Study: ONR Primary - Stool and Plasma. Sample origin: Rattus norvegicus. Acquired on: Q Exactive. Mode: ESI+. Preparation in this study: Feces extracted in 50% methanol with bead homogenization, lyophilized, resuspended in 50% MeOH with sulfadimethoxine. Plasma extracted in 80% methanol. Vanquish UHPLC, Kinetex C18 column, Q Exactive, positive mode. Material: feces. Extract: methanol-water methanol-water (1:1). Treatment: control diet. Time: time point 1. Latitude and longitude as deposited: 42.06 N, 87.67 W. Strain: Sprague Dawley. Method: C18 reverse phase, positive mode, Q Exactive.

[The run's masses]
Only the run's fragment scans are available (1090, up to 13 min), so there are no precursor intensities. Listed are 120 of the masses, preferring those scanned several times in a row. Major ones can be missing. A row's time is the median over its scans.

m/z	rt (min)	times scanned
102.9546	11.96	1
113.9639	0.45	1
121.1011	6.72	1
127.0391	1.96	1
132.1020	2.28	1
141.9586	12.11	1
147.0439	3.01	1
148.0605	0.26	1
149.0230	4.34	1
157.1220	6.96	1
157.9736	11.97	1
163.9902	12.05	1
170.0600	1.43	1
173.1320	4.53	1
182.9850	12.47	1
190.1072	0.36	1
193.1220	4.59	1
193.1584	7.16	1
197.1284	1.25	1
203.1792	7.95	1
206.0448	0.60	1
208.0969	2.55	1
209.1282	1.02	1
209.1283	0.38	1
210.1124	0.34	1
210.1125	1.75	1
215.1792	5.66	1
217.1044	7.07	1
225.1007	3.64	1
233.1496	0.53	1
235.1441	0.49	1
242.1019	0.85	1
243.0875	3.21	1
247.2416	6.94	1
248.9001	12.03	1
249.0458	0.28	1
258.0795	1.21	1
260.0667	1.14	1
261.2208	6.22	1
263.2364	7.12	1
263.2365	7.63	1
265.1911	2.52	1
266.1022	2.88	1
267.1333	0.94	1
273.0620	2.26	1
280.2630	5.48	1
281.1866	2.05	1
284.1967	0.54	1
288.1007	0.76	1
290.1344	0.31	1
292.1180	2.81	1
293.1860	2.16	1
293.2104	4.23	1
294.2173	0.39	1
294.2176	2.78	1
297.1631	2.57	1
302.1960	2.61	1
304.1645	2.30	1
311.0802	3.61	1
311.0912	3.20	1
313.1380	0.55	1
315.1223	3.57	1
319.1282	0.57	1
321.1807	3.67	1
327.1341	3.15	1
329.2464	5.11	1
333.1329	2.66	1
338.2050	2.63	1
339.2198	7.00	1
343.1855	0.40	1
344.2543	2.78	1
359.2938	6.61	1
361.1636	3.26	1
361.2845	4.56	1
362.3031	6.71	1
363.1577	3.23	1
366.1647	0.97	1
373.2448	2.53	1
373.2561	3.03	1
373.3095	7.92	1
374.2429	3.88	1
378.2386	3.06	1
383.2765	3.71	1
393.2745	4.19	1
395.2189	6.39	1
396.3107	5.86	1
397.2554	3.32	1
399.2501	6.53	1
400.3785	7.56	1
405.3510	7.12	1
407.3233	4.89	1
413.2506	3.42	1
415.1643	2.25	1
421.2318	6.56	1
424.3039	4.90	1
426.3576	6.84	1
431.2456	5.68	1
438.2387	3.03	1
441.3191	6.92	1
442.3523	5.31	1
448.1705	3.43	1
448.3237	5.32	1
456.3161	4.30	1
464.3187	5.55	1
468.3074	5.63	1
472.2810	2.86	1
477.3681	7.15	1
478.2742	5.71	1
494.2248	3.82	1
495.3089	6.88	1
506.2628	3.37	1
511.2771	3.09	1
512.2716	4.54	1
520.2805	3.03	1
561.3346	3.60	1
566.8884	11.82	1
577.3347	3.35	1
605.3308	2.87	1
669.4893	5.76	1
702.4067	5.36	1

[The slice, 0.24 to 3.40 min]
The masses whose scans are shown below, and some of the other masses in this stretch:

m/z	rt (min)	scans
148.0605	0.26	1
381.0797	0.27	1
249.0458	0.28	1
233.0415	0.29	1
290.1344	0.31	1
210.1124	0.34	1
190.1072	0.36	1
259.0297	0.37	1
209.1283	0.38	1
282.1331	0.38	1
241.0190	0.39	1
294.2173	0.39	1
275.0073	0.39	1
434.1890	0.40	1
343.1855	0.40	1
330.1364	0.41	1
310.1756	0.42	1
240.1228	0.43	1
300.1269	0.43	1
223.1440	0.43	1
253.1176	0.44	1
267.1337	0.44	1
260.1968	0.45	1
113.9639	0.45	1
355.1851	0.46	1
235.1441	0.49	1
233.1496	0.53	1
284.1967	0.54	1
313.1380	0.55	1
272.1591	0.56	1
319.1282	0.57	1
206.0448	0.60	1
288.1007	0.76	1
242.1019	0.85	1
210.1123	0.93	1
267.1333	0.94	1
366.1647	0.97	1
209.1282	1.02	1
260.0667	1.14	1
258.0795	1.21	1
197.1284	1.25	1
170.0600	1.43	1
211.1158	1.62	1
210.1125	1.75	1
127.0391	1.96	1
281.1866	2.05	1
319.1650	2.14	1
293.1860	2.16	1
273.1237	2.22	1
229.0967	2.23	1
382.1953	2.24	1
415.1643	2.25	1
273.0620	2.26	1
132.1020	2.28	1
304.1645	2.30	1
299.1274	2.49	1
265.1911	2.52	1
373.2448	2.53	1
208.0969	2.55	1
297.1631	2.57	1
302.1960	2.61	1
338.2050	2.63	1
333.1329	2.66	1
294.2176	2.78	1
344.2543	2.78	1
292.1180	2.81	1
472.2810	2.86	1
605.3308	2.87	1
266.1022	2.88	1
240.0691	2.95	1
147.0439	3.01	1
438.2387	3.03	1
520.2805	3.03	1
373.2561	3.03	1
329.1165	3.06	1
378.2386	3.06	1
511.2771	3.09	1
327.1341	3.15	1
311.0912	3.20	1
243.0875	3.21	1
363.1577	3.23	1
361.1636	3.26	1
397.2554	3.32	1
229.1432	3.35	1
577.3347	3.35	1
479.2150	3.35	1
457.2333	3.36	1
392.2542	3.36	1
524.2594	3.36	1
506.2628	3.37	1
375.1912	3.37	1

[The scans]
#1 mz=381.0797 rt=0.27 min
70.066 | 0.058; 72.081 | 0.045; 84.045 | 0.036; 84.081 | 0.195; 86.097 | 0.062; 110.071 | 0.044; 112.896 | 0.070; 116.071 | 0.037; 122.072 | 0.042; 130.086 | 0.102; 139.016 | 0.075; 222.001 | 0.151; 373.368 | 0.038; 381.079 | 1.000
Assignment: Tentative formulas, best first: C11H18N4O9P+, score 0.51. If right, neutral C11H17N4O9P, [M+H]+. If C11H18N4O9P+: assigned product ions: 222.001 C2H9NO9P+, 139.016 C3H8O4P+, 130.086 C6H12NO2+, 122.072 C6H8N3+, 116.071 C5H10NO2+, 110.071 C5H8N3+, 86.097 C5H12N+, 84.081 C5H10N+, 84.045 C4H6NO+, 72.081 C4H10N+, 70.066 C4H8N+.

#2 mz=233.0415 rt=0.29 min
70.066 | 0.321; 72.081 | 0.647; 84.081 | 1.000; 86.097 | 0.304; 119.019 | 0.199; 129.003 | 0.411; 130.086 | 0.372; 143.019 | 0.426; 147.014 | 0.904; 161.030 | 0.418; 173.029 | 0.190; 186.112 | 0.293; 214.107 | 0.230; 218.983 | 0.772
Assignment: Unassigned.

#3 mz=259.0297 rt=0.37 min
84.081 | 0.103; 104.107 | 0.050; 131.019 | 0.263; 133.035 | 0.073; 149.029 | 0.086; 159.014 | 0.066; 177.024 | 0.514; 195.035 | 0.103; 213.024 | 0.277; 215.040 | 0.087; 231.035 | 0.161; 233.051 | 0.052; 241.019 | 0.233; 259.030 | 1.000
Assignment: Losses from the precursor: H2O to 241.019, CO to 231.035, CO2 to 215.040, CH2O2 to 213.024.

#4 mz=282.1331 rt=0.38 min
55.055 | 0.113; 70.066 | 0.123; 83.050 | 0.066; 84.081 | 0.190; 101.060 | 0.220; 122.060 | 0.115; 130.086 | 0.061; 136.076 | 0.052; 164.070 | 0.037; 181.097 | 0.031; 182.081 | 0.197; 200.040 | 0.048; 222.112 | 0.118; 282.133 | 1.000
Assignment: Best ion formula, uncertain: C14H20NO5+. A better scan would help confirm this. (p = 0.69).
Peaks:
- 55.055: C4H7+
- 70.066: C4H8N+
- 83.050: C5H7O+
- 84.081: C5H10N+
- 101.060: C5H9O2+
- 122.060: C7H8NO+
- 130.086: C6H12NO2+
- 136.076: C8H10NO+
- 164.070: C9H10NO2+
- 182.081: C9H12NO3+
- 222.112: C12H16NO3+ (loss of C2H4O2)
- 282.133: C14H20NO5+ precursor

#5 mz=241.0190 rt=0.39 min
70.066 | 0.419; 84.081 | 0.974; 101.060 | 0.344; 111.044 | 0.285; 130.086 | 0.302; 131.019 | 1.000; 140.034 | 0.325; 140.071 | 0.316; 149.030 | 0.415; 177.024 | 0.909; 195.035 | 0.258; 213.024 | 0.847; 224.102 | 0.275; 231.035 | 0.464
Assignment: Losses from the precursor: CO to 213.024.

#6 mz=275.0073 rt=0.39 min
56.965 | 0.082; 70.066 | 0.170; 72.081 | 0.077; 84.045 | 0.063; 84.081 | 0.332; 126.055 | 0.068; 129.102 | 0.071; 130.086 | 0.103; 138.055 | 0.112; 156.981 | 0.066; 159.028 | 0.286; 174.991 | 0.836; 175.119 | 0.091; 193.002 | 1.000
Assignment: Likely metal adduct ion. A better scan would help confirm this. (p = 0.87)

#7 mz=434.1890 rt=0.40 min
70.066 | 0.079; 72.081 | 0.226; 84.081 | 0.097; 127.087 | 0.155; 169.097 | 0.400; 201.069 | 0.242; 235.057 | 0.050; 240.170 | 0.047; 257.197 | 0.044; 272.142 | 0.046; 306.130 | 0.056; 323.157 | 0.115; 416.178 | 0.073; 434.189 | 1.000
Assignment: Likely formula C17H31N5O4S2 ([M+H]+, ion C17H32N5O4S2+). (p = 0.87). Class: Carboxylic acids and derivatives.
Peaks:
- 70.066: C4H8N+
- 72.081: C4H10N+
- 84.081: C5H10N+
- 127.087: C6H11N2O+
- 169.097: C8H13N2O2+
- 201.069: C8H13N2O2S+
- 240.170: C12H22N3O2+
- 257.197: C12H25N4O2+
- 306.130: C12H24N3O2S2+
- 323.157: C12H27N4O2S2+
- 416.178: C17H30N5O3S2+ (loss of H2O)
- 434.189: C17H32N5O4S2+ precursor

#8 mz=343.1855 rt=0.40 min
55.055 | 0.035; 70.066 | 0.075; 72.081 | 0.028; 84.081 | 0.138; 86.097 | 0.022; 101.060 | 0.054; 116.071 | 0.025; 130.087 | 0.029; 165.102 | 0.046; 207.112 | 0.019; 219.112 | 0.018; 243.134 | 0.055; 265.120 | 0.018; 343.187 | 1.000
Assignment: Best ion formula, uncertain: C16H27N2O6+. This ion alone may not settle the call. (p = 0.72).
Peaks:
- 55.055: C4H7+
- 70.066: C4H8N+
- 72.081: C4H10N+
- 84.081: C5H10N+
- 86.097: C5H12N+
- 101.060: C5H9O2+
- 116.071: C5H10NO2+
- 130.087: C6H12NO2+
- 165.102: C9H13N2O+
- 207.112: C11H15N2O2+
- 243.134: C11H19N2O4+
- 265.120: C13H17N2O4+
- 343.187: C16H27N2O6+ precursor

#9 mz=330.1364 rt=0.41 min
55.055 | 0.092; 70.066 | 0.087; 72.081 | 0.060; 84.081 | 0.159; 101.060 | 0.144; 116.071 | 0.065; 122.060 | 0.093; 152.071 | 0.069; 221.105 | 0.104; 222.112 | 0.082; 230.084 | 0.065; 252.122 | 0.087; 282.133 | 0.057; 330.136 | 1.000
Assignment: Losses from the precursor: CH4S to 282.133. Tentative formulas, best first: C15H24NO5S+, score 0.79. If right, neutral C15H23NO5S, [M+H]+. If C15H24NO5S+: assigned ions: 282.133 C14H20NO5+, 252.122 C13H18NO4+, 230.084 C10H16NO3S+, 152.071 C8H10NO2+, 122.060 C7H8NO+, 116.071 C5H10NO2+, 101.060 C5H9O2+, 84.081 C5H10N+, 72.081 C4H10N+, 70.066 C4H8N+, 55.055 C4H7+.

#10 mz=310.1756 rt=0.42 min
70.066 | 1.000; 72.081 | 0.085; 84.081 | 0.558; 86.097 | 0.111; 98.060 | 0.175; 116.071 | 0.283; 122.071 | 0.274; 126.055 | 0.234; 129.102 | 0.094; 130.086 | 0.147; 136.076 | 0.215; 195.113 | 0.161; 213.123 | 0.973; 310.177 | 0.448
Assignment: Likely Pro-Pro-Pro, O=C(O)C1CCCN1C(=O)C1CCCN1C(=O)C1CCCN1 or a close isomer (C15H23N3O4, [M+H]+). (p = 0.70). Class: Polypeptides.
Peaks:
- 70.066: C4H8N+
- 72.081: C4H10N+
- 84.081: C5H10N+
- 86.097: C5H12N+
- 98.060: C5H8NO+
- 116.071: C5H10NO2+
- 122.071: C6H8N3+
- 126.055: C6H8NO2+
- 129.102: C6H13N2O+
- 130.086: C6H12NO2+
- 136.076: C8H10NO+
- 195.113: C10H15N2O2+
- 213.123: C10H17N2O3+ (loss of C5H7NO)
- 310.177: C15H24N3O4+ precursor

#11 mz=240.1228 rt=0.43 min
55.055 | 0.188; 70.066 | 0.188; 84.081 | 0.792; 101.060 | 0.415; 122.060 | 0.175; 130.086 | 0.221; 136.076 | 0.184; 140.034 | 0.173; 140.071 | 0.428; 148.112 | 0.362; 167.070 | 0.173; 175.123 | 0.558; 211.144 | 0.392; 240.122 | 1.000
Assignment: Fragments with one fitting formula: 148.112 C10H14N+, 140.034 C6H6NO3+, 136.076 C8H10NO+, 130.086 C6H12NO2+, 101.060 C5H9O2+, 84.081 C5H10N+, 70.066 C4H8N+, 55.055 C4H7+. Often a marker: 136.076 (tyrosine immonium), 84.081 (lysine or pipecolate immonium), 70.066 (proline immonium); isomers are possible.

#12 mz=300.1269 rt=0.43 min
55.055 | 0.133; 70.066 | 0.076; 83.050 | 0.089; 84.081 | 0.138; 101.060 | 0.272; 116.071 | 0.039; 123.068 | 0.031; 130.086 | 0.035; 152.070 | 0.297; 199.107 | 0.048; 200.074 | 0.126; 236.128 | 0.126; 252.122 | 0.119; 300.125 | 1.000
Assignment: Fragments with one fitting formula: 116.071 C5H10NO2+, 101.060 C5H9O2+, 84.081 C5H10N+, 83.050 C5H7O+, 70.066 C4H8N+, 55.055 C4H7+. Often a marker: 84.081 (lysine or pipecolate immonium), 70.066 (proline immonium); isomers are possible. Tentative formulas, best first: C14H22NO4S+, score 0.32.

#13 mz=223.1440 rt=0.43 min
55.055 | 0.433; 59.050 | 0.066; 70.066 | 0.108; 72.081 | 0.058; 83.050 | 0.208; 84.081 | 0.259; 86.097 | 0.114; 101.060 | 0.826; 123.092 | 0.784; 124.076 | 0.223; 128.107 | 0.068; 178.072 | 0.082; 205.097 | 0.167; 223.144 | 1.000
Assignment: Best ion formula, uncertain: C12H19N2O2+. A better scan would help confirm this. (p = 0.82).
Peaks:
- 55.055: C4H7+
- 59.050: C3H7O+
- 70.066: C4H8N+
- 72.081: C4H10N+
- 83.050: C5H7O+
- 84.081: C5H10N+
- 86.097: C5H12N+
- 101.060: C5H9O2+
- 123.092: C7H11N2+
- 124.076: C7H10NO+ (loss of C5H9NO)
- 128.107: C7H14NO+ (loss of C5H5NO)
- 223.144: C12H19N2O2+ precursor

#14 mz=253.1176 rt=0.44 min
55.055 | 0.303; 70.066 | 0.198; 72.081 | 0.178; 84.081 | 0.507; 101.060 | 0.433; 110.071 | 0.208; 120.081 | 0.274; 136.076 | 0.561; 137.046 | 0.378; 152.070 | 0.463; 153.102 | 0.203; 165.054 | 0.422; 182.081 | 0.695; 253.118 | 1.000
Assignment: Likely formula C12H16N2O4 ([M+H]+, ion C12H17N2O4+). (p = 0.86).
Peaks:
- 55.055: C4H7+
- 70.066: C4H8N+
- 72.081: C4H10N+
- 84.081: C5H10N+
- 101.060: C5H9O2+
- 120.081: C8H10N+
- 136.076: C8H10NO+
- 152.070: C8H10NO2+
- 153.102: C8H13N2O+
- 165.054: C9H9O3+ (loss of C3H8N2O)
- 182.081: C9H12NO3+ (loss of C3H5NO)
- 253.118: C12H17N2O4+ precursor

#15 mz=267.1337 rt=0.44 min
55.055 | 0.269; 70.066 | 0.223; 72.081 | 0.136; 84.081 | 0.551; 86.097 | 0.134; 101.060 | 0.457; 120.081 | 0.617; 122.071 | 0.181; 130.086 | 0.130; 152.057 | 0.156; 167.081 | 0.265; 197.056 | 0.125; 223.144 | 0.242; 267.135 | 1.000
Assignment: Likely formula C13H18N2O4 ([M+H]+, ion C13H19N2O4+). (p = 0.72).
Peaks:
- 55.055: C4H7+
- 70.066: C4H8N+
- 72.081: C4H10N+
- 84.081: C5H10N+
- 86.097: C5H12N+
- 101.060: C5H9O2+
- 120.081: C8H10N+
- 130.086: C6H12NO2+
- 167.081: C8H11N2O2+
- 197.056: C8H9N2O4+ (loss of C5H10)
- 223.144: C12H19N2O2+ (loss of CO2)
- 267.135: C13H19N2O4+ precursor

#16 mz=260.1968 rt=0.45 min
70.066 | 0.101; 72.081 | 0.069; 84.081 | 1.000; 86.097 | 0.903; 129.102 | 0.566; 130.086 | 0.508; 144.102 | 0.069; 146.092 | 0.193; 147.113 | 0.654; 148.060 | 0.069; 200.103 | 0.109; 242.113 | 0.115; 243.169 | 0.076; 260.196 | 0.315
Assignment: Likely formula C12H25N3O3 ([M+H]+, ion C12H26N3O3+). (p = 0.96). Class: Carboxylic acids and derivatives.
Ranked candidates for C12H25N3O3 [M+H]+:
- isoleucyl-lysine, CCC(C)C(N)C(=O)NC(CCCCN)C(=O)O, p=0.20
- leucyllysine, CC(C)CC(N)C(=O)NC(CCCCN)C(=O)O, p=0.12
- other, p=0.68
Peaks:
- 70.066: C4H8N+
- 72.081: C4H10N+
- 84.081: C5H10N+
- 86.097: C5H12N+
- 129.102: C6H13N2O+
- 130.086: C6H12NO2+
- 144.102: C7H14NO2+
- 146.092: C5H12N3O2+
- 147.113: C6H15N2O2+
- 260.196: C12H26N3O3+ precursor

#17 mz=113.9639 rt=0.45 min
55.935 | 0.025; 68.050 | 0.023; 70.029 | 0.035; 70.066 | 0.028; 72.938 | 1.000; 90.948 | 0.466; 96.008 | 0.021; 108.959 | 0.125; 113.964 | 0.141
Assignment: Reads as iron adduct ion (FeC2H4NO+). (p = 0.97)

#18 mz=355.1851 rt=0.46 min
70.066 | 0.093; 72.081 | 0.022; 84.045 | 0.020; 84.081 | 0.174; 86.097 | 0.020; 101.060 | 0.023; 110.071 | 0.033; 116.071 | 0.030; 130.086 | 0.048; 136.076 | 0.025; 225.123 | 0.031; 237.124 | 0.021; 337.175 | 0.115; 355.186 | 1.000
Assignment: Likely formula C17H26N2O6 ([M+H]+, ion C17H27N2O6+). (p = 0.76). Class: Carboxylic acids and derivatives.
Peaks:
- 70.066: C4H8N+
- 72.081: C4H10N+
- 84.045: C4H6NO+
- 84.081: C5H10N+
- 86.097: C5H12N+
- 101.060: C5H9O2+
- 116.071: C5H10NO2+
- 130.086: C6H12NO2+
- 136.076: C8H10NO+
- 225.123: C11H17N2O3+
- 237.124: C12H17N2O3+
- 337.175: C17H25N2O5+ (loss of H2O)
- 355.186: C17H27N2O6+ precursor

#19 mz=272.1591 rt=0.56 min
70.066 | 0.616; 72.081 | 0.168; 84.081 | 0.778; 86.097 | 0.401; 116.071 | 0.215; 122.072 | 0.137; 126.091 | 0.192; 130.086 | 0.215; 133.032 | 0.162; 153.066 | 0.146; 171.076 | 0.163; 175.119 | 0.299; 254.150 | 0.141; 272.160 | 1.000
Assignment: Losses from the precursor: H2O to 254.150. Tentative formulas, best first: C12H22N3O4+, score 0.66. If right, neutral C12H21N3O4, [M+H]+. If C12H22N3O4+: peaks explained: 254.150 C12H20N3O3+, 171.076 C7H11N2O3+, 153.066 C7H9N2O2+, 130.086 C6H12NO2+, 126.091 C7H12NO+, 122.072 C6H8N3+, 116.071 C5H10NO2+, 86.097 C5H12N+, 84.081 C5H10N+, 72.081 C4H10N+, 70.066 C4H8N+.

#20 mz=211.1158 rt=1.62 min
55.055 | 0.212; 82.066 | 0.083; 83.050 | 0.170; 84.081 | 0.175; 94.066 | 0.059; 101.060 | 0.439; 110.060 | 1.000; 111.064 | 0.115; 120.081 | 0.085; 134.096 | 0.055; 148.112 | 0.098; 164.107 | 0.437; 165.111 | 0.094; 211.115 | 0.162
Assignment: Best ion formula, uncertain: C11H16NO3+. The selected precursor is its M+1 isotope peak. (p = 0.72)

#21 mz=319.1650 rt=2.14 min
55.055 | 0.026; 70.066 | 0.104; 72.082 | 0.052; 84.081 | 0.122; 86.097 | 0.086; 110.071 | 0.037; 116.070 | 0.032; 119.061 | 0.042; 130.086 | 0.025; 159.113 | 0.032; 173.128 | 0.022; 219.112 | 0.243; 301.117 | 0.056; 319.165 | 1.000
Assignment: Best ion formula, uncertain: C17H23N2O4+. This spectrum alone may not be enough to confirm it. (p = 0.66).
Peaks:
- 55.055: C4H7+
- 70.066: C4H8N+
- 72.082: C4H10N+
- 84.081: C5H10N+
- 86.097: C5H12N+
- 116.070: C5H10NO2+
- 119.061: C7H7N2+
- 130.086: C6H12NO2+
- 159.113: C7H15N2O2+
- 173.128: C8H17N2O2+
- 219.112: C12H15N2O2+
- 319.165: C17H23N2O4+ precursor

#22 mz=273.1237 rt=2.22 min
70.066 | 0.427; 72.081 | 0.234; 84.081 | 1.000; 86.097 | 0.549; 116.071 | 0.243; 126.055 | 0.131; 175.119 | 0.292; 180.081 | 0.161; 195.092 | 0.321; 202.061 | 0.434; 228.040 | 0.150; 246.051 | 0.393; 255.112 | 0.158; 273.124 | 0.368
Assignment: Best ion formula, uncertain: C15H17N2O3+. A better scan would help confirm this. (p = 0.73).
Peaks:
- 70.066: C4H8N+
- 72.081: C4H10N+
- 84.081: C5H10N+
- 86.097: C5H12N+
- 116.071: C5H10NO2+
- 126.055: C6H8NO2+
- 180.081: C13H10N+ (loss of C2H7NO3)
- 195.092: C13H11N2+ (loss of C2H6O3)
- 255.112: C15H15N2O2+ (loss of H2O)
- 273.124: C15H17N2O3+ precursor

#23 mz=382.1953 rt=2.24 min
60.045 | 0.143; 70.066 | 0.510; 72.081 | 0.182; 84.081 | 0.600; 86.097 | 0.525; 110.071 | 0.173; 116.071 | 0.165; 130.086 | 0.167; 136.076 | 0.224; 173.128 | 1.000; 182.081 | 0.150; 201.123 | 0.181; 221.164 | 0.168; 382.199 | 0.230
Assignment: Likely formula C18H27N3O6 ([M+H]+, ion C18H28N3O6+). (p = 0.87).
Peaks:
- 60.045: C2H6NO+
- 70.066: C4H8N+
- 72.081: C4H10N+
- 84.081: C5H10N+
- 86.097: C5H12N+
- 110.071: C5H8N3+
- 116.071: C5H10NO2+
- 130.086: C6H12NO2+
- 136.076: C8H10NO+
- 173.128: C8H17N2O2+
- 182.081: C9H12NO3+
- 201.123: C9H17N2O3+
- 221.164: C13H21N2O+
- 382.199: C18H28N3O6+ precursor

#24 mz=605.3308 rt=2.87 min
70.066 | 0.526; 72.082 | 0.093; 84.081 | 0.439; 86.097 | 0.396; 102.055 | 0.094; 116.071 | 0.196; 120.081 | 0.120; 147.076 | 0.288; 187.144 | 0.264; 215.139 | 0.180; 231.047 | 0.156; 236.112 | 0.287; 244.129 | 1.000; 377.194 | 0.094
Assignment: Likely formula C29H44N6O8 ([M+H]+, ion C29H45N6O8+). (p = 0.89). Class: Polypeptides.
Peaks:
- 70.066: C4H8N+
- 72.082: C4H10N+
- 84.081: C5H10N+
- 86.097: C5H12N+
- 102.055: C4H8NO2+
- 116.071: C5H10NO2+
- 120.081: C8H10N+
- 147.076: C5H11N2O3+
- 187.144: C9H19N2O2+
- 215.139: C10H19N2O3+
- 244.129: C10H18N3O4+
- 377.194: C17H25N6O4+

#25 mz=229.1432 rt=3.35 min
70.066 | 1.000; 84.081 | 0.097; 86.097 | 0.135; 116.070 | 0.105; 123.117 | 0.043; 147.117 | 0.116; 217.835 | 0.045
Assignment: Fragments with one fitting formula: 86.097 C5H12N+, 84.081 C5H10N+, 70.066 C4H8N+. Often a marker: 70.066 (proline immonium); isomers are possible.

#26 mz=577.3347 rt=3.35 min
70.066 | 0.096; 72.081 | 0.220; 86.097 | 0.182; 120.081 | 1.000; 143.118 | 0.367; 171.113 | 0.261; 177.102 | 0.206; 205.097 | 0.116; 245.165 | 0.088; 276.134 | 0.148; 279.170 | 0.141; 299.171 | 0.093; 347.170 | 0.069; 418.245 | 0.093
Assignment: Likely formula C28H44N6O7 ([M+H]+, ion C28H45N6O7+). (p = 0.88).
Peaks:
- 70.066: C4H8N+
- 72.081: C4H10N+
- 86.097: C5H12N+
- 120.081: C8H10N+
- 143.118: C7H15N2O+
- 171.113: C8H15N2O2+
- 177.102: C10H13N2O+
- 205.097: C11H13N2O2+
- 245.165: C15H21N2O+
- 276.134: C14H18N3O3+
- 299.171: C13H23N4O4+
- 418.245: C21H32N5O4+

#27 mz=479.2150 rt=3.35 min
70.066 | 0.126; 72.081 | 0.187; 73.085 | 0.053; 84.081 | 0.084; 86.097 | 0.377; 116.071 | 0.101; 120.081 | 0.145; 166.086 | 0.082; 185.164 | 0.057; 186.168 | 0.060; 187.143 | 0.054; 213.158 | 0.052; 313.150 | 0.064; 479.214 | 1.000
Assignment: Fragments with one fitting formula: 120.081 C8H10N+, 116.071 C5H10NO2+, 86.097 C5H12N+, 84.081 C5H10N+, 72.081 C4H10N+, 70.066 C4H8N+. Often a marker: 120.081 (phenylalanine immonium), 86.097 (leucine or isoleucine immonium), 84.081 (lysine or pipecolate immonium); isomers are possible.

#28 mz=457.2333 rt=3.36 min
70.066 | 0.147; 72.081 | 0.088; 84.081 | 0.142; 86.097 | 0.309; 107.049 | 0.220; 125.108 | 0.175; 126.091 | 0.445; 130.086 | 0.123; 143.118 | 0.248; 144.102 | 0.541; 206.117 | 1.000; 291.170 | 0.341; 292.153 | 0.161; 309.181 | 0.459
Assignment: Best ion formula, uncertain: C25H33N2O6+. (p = 0.50).
Ranked candidates for C25H32N2O6 [M+H]+:
- O=C(O)CCCN(CCCNC(=O)CCc1ccc(O)cc1)C(=O)CCc1ccc(O)cc1 (in silico), p=0.12
- other, p=0.88
Peaks:
- 70.066: C4H8N+
- 72.081: C4H10N+
- 84.081: C5H10N+
- 86.097: C5H12N+
- 107.049: C7H7O+
- 125.108: C7H13N2+
- 126.091: C7H12NO+
- 130.086: C6H12NO2+
- 143.118: C7H15N2O+
- 144.102: C7H14NO2+
- 206.117: C12H16NO2+
- 291.170: C16H23N2O3+
- 309.181: C16H25N2O4+

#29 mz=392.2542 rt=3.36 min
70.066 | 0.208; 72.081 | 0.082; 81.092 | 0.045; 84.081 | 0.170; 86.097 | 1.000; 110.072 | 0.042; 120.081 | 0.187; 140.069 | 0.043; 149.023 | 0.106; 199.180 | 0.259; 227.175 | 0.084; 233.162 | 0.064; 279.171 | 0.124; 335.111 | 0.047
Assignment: Likely formula C21H33N3O4 ([M+H]+, ion C21H34N3O4+). (p = 0.96).
Ranked candidates for C21H33N3O4 [M+H]+:
- Ile-Phe-Ile, CCC(C)C(N)C(=O)NC(Cc1ccccc1)C(=O)NC(C(=O)O)C(C)CC, p=0.09
- Leu-Phe-Ile, CCC(C)C(NC(=O)C(Cc1ccccc1)NC(=O)C(N)CC(C)C)C(=O)O, p=0.07
- Leu-Phe-Leu, CC(C)CC(N)C(=O)NC(Cc1ccccc1)C(=O)NC(CC(C)C)C(=O)O, p=0.05
- Ile-Phe-Leu, CCC(C)C(N)C(=O)NC(Cc1ccccc1)C(=O)NC(CC(C)C)C(=O)O, p=0.03
- other, p=0.76
Peaks:
- 70.066: C4H8N+
- 72.081: C4H10N+
- 84.081: C5H10N+
- 86.097: C5H12N+
- 110.072: C5H8N3+
- 120.081: C8H10N+
- 149.023: C8H5O3+
- 227.175: C12H23N2O2+
- 279.171: C15H23N2O3+

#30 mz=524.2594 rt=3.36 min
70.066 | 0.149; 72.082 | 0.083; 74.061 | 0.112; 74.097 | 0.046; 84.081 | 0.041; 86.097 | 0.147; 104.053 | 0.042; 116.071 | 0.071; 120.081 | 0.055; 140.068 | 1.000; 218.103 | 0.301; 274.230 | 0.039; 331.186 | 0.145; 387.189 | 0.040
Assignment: Fragments with one fitting formula: 120.081 C8H10N+, 116.071 C5H10NO2+, 86.097 C5H12N+, 74.061 C3H8NO+, 72.082 C4H10N+, 70.066 C4H8N+.

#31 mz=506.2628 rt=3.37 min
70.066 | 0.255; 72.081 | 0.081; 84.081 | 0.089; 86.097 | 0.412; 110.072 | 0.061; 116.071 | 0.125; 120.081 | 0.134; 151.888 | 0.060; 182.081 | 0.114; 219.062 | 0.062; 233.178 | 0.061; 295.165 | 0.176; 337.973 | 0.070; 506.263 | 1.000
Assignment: [M+Na]+ of C27H37N3O5; best candidate, uncertain: CC(=O)NCCCCN(CCCNC(=O)CCc1ccc(O)cc1)C(=O)CCc1ccc(O)cc1. This ion alone may not settle the call. (p = 0.58).
Peaks:
- 70.066: C4H8N+
- 72.081: C4H10N+
- 84.081: C5H10N+
- 86.097: C5H12N+
- 110.072: C5H8N3+
- 116.071: C5H10NO2+
- 120.081: C8H10N+
- 182.081: C9H12NO3+
- 219.062: C8H10N3NaO3+•
- 233.178: C15H23NO+•
- 295.165: C15H23N2O4+
- 506.263: C27H37N3NaO5+ precursor

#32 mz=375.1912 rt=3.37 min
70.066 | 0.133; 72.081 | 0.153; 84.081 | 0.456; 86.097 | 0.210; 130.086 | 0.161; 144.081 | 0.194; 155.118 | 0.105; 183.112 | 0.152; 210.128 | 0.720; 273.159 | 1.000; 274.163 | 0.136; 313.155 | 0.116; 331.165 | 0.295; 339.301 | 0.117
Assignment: Best ion formula, uncertain: C20H27N2O5+. (p = 0.67).
Peaks:
- 70.066: C4H8N+
- 72.081: C4H10N+
- 84.081: C5H10N+
- 86.097: C5H12N+
- 130.086: C6H12NO2+
- 144.081: C10H10N+
- 155.118: C8H15N2O+
- 183.112: C9H15N2O2+
- 210.128: C15H16N+
- 273.159: C16H21N2O2+
- 313.155: C18H21N2O3+ (loss of C2H6O2)
- 331.165: C18H23N2O4+ (loss of C2H4O)

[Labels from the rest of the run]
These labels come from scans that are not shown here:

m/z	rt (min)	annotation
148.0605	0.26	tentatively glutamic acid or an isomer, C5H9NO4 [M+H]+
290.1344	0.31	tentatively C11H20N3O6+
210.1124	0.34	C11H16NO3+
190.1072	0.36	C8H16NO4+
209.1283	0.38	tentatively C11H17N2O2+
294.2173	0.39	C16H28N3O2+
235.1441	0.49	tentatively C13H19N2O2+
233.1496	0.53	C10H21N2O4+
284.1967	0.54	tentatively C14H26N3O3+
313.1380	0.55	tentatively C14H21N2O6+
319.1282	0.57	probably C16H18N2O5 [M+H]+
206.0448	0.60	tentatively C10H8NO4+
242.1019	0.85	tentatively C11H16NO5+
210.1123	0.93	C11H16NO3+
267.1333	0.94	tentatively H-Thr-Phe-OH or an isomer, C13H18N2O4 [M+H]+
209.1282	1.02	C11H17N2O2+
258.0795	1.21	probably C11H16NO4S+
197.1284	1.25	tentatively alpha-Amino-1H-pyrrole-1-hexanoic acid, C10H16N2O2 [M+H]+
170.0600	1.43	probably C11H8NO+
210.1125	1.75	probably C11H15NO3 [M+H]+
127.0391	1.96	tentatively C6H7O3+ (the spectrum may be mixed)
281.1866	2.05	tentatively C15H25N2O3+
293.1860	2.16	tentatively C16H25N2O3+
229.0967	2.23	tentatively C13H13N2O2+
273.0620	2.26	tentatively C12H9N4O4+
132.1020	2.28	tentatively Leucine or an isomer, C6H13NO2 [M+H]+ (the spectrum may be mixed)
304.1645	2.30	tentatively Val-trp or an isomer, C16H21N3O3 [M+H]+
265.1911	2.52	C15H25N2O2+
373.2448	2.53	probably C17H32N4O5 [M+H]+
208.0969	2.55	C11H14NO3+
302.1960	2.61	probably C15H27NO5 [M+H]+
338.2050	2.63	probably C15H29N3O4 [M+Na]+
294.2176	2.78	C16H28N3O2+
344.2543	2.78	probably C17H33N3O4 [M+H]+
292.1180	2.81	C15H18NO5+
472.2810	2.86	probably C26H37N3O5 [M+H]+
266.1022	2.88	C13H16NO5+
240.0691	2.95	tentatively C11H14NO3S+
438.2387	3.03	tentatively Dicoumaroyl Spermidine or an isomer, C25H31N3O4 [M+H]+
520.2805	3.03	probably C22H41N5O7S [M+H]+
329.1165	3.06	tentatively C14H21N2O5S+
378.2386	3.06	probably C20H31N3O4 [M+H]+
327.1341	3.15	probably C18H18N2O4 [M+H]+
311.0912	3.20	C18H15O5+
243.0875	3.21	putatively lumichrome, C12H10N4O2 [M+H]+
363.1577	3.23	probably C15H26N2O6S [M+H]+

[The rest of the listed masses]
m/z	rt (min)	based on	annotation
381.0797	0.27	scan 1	unknown
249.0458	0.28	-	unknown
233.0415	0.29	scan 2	unknown
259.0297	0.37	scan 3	unknown
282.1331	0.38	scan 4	tentatively C14H20NO5+
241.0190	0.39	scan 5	unknown
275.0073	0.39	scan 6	probably a metal adduct ion
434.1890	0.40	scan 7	probably C17H31N5O4S2 [M+H]+
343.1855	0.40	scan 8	tentatively C16H27N2O6+
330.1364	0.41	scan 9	unknown
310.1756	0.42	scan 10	likely Pro-Pro-Pro or an isomer, C15H23N3O4 [M+H]+
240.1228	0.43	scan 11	unknown
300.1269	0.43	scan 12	unknown
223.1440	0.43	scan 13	tentatively C12H19N2O2+
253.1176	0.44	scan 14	probably C12H16N2O4 [M+H]+
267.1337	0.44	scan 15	probably C13H18N2O4 [M+H]+
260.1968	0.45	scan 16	probably C12H25N3O3 [M+H]+
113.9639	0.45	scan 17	probably an iron adduct ion
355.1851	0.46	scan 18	probably C17H26N2O6 [M+H]+
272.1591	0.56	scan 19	unknown
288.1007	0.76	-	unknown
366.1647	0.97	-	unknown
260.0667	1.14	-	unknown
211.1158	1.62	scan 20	perhaps an isotope peak of C11H16NO3+
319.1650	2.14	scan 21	tentatively C17H23N2O4+
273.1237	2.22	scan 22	tentatively C15H17N2O3+
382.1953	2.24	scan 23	probably C18H27N3O6 [M+H]+
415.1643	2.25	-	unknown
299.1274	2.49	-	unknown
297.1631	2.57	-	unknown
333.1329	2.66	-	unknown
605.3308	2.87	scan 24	probably C29H44N6O8 [M+H]+
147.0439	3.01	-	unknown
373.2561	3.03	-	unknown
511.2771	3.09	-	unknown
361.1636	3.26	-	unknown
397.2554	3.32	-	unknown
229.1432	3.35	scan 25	unknown
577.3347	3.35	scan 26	probably C28H44N6O7 [M+H]+
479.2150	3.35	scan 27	unknown
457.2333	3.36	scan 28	tentatively C25H33N2O6+
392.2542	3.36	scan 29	probably C21H33N3O4 [M+H]+
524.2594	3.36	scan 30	unknown
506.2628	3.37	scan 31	tentatively CC(=O)NCCCCN(CCCNC(=O)CCc1ccc(O)cc1)C(=O)CCc1ccc(O)cc1, C27H37N3O5 [M+Na]+
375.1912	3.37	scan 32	tentatively C20H27N2O5+